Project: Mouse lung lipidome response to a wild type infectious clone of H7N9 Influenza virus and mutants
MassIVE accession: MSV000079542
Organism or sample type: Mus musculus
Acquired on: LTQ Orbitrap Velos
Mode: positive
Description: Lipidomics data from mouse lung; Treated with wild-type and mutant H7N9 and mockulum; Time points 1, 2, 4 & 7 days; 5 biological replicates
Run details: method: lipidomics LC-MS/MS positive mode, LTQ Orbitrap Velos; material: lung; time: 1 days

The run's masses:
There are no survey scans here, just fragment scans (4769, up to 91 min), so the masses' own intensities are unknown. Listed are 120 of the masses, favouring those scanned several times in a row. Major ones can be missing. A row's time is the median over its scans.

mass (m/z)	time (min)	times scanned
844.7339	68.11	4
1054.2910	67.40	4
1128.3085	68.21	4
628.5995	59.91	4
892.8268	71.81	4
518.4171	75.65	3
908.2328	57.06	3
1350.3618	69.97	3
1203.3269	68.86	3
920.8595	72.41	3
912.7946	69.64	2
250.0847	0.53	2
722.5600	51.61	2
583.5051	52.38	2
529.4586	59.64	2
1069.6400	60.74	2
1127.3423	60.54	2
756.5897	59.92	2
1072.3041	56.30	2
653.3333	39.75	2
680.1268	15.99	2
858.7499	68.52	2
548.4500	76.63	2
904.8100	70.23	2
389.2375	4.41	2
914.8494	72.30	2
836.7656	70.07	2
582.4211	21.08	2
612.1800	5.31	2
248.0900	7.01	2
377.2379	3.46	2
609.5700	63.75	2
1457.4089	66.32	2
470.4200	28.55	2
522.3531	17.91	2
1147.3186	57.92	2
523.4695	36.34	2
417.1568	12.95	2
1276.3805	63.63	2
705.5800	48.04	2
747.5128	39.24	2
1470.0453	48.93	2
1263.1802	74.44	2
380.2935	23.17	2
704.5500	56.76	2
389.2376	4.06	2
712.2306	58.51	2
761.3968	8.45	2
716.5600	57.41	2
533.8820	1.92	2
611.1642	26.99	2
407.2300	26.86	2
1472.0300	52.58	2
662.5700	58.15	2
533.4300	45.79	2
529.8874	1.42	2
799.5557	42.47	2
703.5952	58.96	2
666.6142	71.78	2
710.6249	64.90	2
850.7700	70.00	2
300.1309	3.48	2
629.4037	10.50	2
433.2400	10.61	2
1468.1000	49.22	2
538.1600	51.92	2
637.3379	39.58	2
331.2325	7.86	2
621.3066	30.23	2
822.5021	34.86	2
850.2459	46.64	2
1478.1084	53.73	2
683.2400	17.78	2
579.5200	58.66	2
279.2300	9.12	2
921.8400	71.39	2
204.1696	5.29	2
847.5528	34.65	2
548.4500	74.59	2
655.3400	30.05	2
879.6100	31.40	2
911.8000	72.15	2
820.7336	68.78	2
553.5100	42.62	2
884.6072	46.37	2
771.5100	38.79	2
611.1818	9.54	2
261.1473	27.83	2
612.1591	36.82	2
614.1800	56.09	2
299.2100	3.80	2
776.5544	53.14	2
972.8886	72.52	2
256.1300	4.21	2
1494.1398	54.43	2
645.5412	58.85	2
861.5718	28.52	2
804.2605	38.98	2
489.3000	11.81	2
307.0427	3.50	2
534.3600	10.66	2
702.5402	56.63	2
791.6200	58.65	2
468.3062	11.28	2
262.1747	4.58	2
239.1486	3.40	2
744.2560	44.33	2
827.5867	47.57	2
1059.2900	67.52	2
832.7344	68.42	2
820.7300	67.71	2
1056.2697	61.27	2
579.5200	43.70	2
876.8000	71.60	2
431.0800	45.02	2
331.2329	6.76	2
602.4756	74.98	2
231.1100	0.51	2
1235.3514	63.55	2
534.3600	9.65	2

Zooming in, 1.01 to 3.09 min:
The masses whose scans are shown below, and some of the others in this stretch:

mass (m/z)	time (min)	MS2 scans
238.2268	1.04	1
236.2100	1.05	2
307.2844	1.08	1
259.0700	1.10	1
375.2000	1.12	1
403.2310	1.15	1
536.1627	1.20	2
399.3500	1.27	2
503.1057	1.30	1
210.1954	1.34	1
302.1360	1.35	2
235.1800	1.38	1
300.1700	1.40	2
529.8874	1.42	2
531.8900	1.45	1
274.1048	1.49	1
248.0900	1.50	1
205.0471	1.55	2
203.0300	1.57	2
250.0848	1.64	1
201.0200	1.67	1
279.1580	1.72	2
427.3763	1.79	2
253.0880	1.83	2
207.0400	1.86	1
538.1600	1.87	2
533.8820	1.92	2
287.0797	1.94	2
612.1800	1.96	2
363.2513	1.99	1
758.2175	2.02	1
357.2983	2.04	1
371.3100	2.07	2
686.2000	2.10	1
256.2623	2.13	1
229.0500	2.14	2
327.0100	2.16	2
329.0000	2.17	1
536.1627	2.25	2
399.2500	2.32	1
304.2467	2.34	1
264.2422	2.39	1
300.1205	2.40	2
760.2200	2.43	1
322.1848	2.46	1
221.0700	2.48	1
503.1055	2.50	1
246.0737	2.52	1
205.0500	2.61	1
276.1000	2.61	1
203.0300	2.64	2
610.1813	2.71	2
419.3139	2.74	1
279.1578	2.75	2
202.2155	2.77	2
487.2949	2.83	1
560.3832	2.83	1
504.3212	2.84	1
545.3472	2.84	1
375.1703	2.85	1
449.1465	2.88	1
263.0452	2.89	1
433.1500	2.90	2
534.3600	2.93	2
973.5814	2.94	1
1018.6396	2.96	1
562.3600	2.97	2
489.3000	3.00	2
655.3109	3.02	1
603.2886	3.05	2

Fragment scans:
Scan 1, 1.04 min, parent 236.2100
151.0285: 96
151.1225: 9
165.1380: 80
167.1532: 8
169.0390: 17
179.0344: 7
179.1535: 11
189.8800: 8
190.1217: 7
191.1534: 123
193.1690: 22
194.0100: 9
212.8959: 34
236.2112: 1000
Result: Losses from the precursor: C2H7N to 191.1534. Small ions: 167.1532 C10H19N2+, 165.1380 C10H17N2+, 151.1225 C9H15N2+.

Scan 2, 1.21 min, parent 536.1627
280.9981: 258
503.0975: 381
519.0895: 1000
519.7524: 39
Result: Reads as siloxane background ion. This scan alone may not settle the call.

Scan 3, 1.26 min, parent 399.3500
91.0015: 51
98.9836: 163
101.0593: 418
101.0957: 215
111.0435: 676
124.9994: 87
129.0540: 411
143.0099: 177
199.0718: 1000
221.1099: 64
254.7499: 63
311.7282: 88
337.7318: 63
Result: Small ions: 101.0957 C6H13O+, 101.0593 C5H9O2+.

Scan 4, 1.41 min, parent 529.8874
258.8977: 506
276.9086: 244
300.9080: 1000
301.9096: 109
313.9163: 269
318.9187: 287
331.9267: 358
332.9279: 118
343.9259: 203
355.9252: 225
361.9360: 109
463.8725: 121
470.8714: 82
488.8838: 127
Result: Reads as inorganic or metal-containing ion.

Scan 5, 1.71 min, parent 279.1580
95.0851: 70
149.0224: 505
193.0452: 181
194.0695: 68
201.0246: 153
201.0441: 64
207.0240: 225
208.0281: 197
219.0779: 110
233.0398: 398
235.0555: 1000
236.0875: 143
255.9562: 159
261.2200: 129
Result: Tentative composition C16H23O4+. This scan alone may not settle the call.

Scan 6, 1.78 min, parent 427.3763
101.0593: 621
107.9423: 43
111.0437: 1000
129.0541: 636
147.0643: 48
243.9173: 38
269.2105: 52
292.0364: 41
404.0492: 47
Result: Peaks explained: 269.2105 C16H29O3+, 147.0643 C6H11O4+, 129.0541 C6H9O3+, 111.0437 C6H7O2+, 101.0593 C5H9O2+. C26H51O4+; most likely C26H50O4 as [M+H]+. No structure assigned. Likely class: Fatty Acyls.
Structure candidates for C26H50O4 [M+H]+, most likely first:
bis(8-methylnonyl) hexanedioate, CC(C)CCCCCCCOC(=O)CCCCC(=O)OCCCCCCCC(C)C 0.21
didecyl hexanedioate, CCCCCCCCCCOC(=O)CCCCC(=O)OCCCCCCCCCC 0.08
bis(5-methyl-2-propan-2-ylhexyl) hexanedioate, CC(C)CCC(COC(=O)CCCCC(=O)OCC(CCC(C)C)C(C)C)C(C)C 0.03
not listed 0.68

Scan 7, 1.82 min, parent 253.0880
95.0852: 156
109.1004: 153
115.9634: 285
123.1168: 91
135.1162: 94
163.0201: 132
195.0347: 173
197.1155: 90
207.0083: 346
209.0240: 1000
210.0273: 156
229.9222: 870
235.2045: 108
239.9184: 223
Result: Small ions: 135.1162 C10H15+, 123.1168 C9H15+, 109.1004 C8H13+, 95.0852 C7H11+.

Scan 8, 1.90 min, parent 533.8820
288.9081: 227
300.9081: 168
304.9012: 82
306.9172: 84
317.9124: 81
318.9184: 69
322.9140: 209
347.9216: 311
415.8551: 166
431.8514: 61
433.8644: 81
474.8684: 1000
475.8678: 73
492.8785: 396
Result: Reads as inorganic or metal-containing ion.

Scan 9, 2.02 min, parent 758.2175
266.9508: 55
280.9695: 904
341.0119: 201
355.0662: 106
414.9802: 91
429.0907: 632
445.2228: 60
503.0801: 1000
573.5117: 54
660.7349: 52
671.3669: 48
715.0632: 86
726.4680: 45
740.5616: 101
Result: Reads as siloxane background ion. This scan alone may not settle the call.

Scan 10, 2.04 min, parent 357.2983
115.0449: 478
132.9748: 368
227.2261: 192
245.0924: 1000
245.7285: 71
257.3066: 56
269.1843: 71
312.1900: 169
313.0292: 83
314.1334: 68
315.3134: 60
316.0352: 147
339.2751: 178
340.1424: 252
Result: Tentative composition C21H41O4+. This scan alone may not settle the call. Some main peaks are unassigned, so the spectrum may be mixed.

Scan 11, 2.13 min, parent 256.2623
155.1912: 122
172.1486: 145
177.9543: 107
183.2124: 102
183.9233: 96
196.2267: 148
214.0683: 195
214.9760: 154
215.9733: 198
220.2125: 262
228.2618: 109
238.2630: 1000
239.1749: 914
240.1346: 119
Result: Tentative composition C16H34NO+. Some main peaks are unassigned, so the spectrum may be mixed.

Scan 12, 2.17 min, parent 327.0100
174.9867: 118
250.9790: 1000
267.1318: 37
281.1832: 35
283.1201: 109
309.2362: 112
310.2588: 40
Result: Ranked ion formulas (unconfirmed): C14H8NaO8+, score 0.11.

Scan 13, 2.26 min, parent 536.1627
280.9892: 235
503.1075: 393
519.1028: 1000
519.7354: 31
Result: Reads as siloxane background ion. This scan alone may not settle the call.

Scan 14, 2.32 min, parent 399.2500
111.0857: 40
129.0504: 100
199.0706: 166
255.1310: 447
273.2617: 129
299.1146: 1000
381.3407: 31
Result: Tentative composition C18H40O7P+. This scan alone may not settle the call. Some main peaks are unassigned, so the spectrum may be mixed.

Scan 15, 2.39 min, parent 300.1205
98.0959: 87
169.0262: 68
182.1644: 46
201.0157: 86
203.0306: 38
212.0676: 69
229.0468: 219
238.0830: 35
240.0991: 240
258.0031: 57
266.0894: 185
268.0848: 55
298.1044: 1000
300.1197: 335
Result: Losses from the precursor: C2H4O2 to 240.0991. Small ions: 98.0959 C6H12N+.

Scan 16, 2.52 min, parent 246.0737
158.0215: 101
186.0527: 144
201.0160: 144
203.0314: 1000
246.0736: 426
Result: Losses from the precursor: C2H7N to 201.0160, C2H4O2 to 186.0527.

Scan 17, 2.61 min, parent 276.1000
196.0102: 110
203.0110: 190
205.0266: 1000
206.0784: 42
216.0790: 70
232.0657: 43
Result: Ranked ion formulas (unconfirmed): C18H14NO2+, score 0.75; C10H18N3O4S+, score 0.25. The first would be C18H13NO2 as [M+H]+.

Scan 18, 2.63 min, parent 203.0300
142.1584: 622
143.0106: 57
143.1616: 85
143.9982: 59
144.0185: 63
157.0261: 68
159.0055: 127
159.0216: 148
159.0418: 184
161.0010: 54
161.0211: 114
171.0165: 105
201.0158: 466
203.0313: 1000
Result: Losses from the precursor: C2H2O to 161.0211, CO2 to 159.0418, CH2O2 to 157.0261.

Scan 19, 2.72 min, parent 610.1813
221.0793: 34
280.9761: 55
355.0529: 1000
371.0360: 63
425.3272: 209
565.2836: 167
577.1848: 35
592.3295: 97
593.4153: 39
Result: Reads as siloxane background ion. This scan alone may not settle the call.

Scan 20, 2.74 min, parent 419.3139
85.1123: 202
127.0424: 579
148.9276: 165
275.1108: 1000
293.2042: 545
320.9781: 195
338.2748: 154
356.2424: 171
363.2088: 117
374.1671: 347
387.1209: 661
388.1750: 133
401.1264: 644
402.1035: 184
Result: Tentative composition C26H43O4+. Some main peaks are unassigned, so the spectrum may be mixed.

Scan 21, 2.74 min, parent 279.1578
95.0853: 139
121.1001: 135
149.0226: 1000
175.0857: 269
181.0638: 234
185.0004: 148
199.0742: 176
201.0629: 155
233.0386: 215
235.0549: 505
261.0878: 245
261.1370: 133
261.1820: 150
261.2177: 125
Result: Fragment formulas: 199.0742 C13H11O2+, 181.0638 C13H9O+, 149.0226 C8H5O3+, 95.0853 C7H11+. C16H23O4+; most likely C16H22O4 as [M+H]+. No structure assigned.

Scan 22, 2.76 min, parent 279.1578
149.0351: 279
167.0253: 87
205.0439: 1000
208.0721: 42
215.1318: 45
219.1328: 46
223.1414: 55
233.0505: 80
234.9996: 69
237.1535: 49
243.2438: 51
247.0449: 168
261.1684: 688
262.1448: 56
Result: Composition C16H23O4+; not identified further. This scan alone may not settle the call. Some main peaks are unassigned, so the spectrum may be mixed.

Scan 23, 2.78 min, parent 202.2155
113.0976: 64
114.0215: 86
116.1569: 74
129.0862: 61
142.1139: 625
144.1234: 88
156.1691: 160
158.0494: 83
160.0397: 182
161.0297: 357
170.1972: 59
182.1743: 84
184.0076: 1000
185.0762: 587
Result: Tentative composition C12H28NO+. Some main peaks are unassigned, so the spectrum may be mixed.

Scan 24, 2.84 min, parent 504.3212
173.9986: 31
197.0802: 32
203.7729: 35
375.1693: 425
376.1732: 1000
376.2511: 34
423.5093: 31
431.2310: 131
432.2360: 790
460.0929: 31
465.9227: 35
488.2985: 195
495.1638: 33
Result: Tentative composition C29H47NO4P+. This ion alone may not settle the call. Some main peaks are unassigned, so the spectrum may be mixed.

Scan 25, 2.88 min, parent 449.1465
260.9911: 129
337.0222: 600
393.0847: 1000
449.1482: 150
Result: Losses from the precursor: C4H8 to 393.0847. Tentative composition C19H31O8P2+. This scan alone may not settle the call.
Structure candidates for C19H30O8P2 [M+H]+, most likely first:
CC(C)(C)c1ccc(OP2(=O)OCC3(COP(=O)(O)OC3)CO2)c(C(C)(C)C)c1 0.32
not listed 0.68

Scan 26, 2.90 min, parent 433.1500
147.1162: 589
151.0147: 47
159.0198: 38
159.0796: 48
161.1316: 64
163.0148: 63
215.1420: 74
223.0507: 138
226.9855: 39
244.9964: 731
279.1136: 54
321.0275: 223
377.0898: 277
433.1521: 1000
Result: Losses from the precursor: C4H8 to 377.0898. Small ions: 161.1316 C12H17+, 147.1162 C11H15+.

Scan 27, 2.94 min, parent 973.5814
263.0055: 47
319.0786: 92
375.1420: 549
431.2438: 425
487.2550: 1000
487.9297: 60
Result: Tentative composition C58H87O8P2+. This ion alone may not settle the call.

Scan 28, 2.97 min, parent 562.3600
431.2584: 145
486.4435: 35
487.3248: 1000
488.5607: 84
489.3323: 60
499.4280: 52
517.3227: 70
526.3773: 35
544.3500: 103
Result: Losses from the precursor: H2O to 544.3500. Ranked ion formulas (unconfirmed): C27H53N3O7P+, score 0.14.

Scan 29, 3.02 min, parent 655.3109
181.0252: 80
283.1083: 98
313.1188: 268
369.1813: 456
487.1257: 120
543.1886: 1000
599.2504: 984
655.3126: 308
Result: Losses from the precursor: C4H8 to 599.2504. Ranked ion formulas (unconfirmed): C40H44N2NaO5+, score 0.49.

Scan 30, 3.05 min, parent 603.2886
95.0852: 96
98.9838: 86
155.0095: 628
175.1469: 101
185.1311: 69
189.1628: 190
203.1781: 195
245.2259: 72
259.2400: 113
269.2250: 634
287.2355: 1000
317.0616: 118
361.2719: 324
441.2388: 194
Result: Losses from the precursor: C6H10O5 to 441.2388. Assigned product ions: 287.2355 C20H31O+, 269.2250 C20H29+. Tentative composition C29H48O11P+.

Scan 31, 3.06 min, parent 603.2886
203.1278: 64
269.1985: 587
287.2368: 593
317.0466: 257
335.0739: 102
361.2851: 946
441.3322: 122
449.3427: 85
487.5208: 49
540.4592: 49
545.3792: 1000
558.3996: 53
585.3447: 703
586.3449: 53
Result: Tentative composition C29H48O11P+. This scan alone may not settle the call. Some main peaks are unassigned, so the spectrum may be mixed.

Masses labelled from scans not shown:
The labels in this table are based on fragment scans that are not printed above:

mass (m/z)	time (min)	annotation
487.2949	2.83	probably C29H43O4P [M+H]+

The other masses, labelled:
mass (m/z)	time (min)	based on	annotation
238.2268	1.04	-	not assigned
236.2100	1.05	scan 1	not assigned
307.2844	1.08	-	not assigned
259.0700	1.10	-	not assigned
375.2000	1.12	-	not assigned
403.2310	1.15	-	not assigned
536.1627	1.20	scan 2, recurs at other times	probably a siloxane background ion (perhaps background, or a peak's tail)
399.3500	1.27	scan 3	not assigned
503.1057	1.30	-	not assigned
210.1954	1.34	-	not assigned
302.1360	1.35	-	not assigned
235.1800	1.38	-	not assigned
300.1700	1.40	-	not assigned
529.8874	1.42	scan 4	probably an inorganic or metal-containing ion
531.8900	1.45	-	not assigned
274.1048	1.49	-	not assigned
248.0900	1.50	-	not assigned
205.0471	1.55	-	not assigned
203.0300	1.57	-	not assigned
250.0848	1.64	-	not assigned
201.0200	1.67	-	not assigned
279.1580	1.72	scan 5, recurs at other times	tentatively C16H23O4+ (perhaps background, or a peak's tail)
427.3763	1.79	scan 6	probably C26H50O4 [M+H]+
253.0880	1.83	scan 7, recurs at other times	not assigned (perhaps background, or a peak's tail)
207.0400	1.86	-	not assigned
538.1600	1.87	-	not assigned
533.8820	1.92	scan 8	probably an inorganic or metal-containing ion
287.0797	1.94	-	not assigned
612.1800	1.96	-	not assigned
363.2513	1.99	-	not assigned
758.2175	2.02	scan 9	probably a siloxane background ion
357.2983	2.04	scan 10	tentatively C21H41O4+ (the spectrum may be mixed)
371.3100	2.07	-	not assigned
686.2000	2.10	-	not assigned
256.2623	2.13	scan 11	tentatively C16H34NO+ (the spectrum may be mixed)
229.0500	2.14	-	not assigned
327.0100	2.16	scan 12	not assigned
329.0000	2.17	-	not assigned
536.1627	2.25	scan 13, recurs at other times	probably a siloxane background ion (perhaps background, or a peak's tail)
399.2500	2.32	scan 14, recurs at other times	tentatively C18H40O7P+ (the spectrum may be mixed) (perhaps background, or a peak's tail)
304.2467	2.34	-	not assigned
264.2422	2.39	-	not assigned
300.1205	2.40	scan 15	not assigned
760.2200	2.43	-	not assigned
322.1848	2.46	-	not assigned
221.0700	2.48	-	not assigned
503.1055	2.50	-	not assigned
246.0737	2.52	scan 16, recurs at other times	not assigned (perhaps background, or a peak's tail)
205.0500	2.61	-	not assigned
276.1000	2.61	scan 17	not assigned
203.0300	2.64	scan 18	not assigned
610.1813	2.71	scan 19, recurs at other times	probably a siloxane background ion (perhaps background, or a peak's tail)
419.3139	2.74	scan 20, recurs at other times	tentatively C26H43O4+ (the spectrum may be mixed) (perhaps background, or a peak's tail)
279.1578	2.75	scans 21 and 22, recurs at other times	probably C16H22O4 [M+H]+ (perhaps background, or a peak's tail)
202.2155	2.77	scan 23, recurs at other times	tentatively C12H28NO+ (the spectrum may be mixed) (perhaps background, or a peak's tail)
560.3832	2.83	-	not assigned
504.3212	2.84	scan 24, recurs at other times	tentatively C29H47NO4P+ (the spectrum may be mixed) (perhaps background, or a peak's tail)
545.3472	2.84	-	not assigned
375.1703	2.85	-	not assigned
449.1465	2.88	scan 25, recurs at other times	tentatively C19H31O8P2+ (perhaps background, or a peak's tail)
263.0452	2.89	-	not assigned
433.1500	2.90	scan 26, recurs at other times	not assigned (perhaps background, or a peak's tail)
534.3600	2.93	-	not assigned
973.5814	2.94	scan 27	tentatively C58H87O8P2+
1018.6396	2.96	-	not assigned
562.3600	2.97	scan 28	not assigned
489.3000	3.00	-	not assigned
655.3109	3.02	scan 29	not assigned
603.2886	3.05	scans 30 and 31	tentatively C29H48O11P+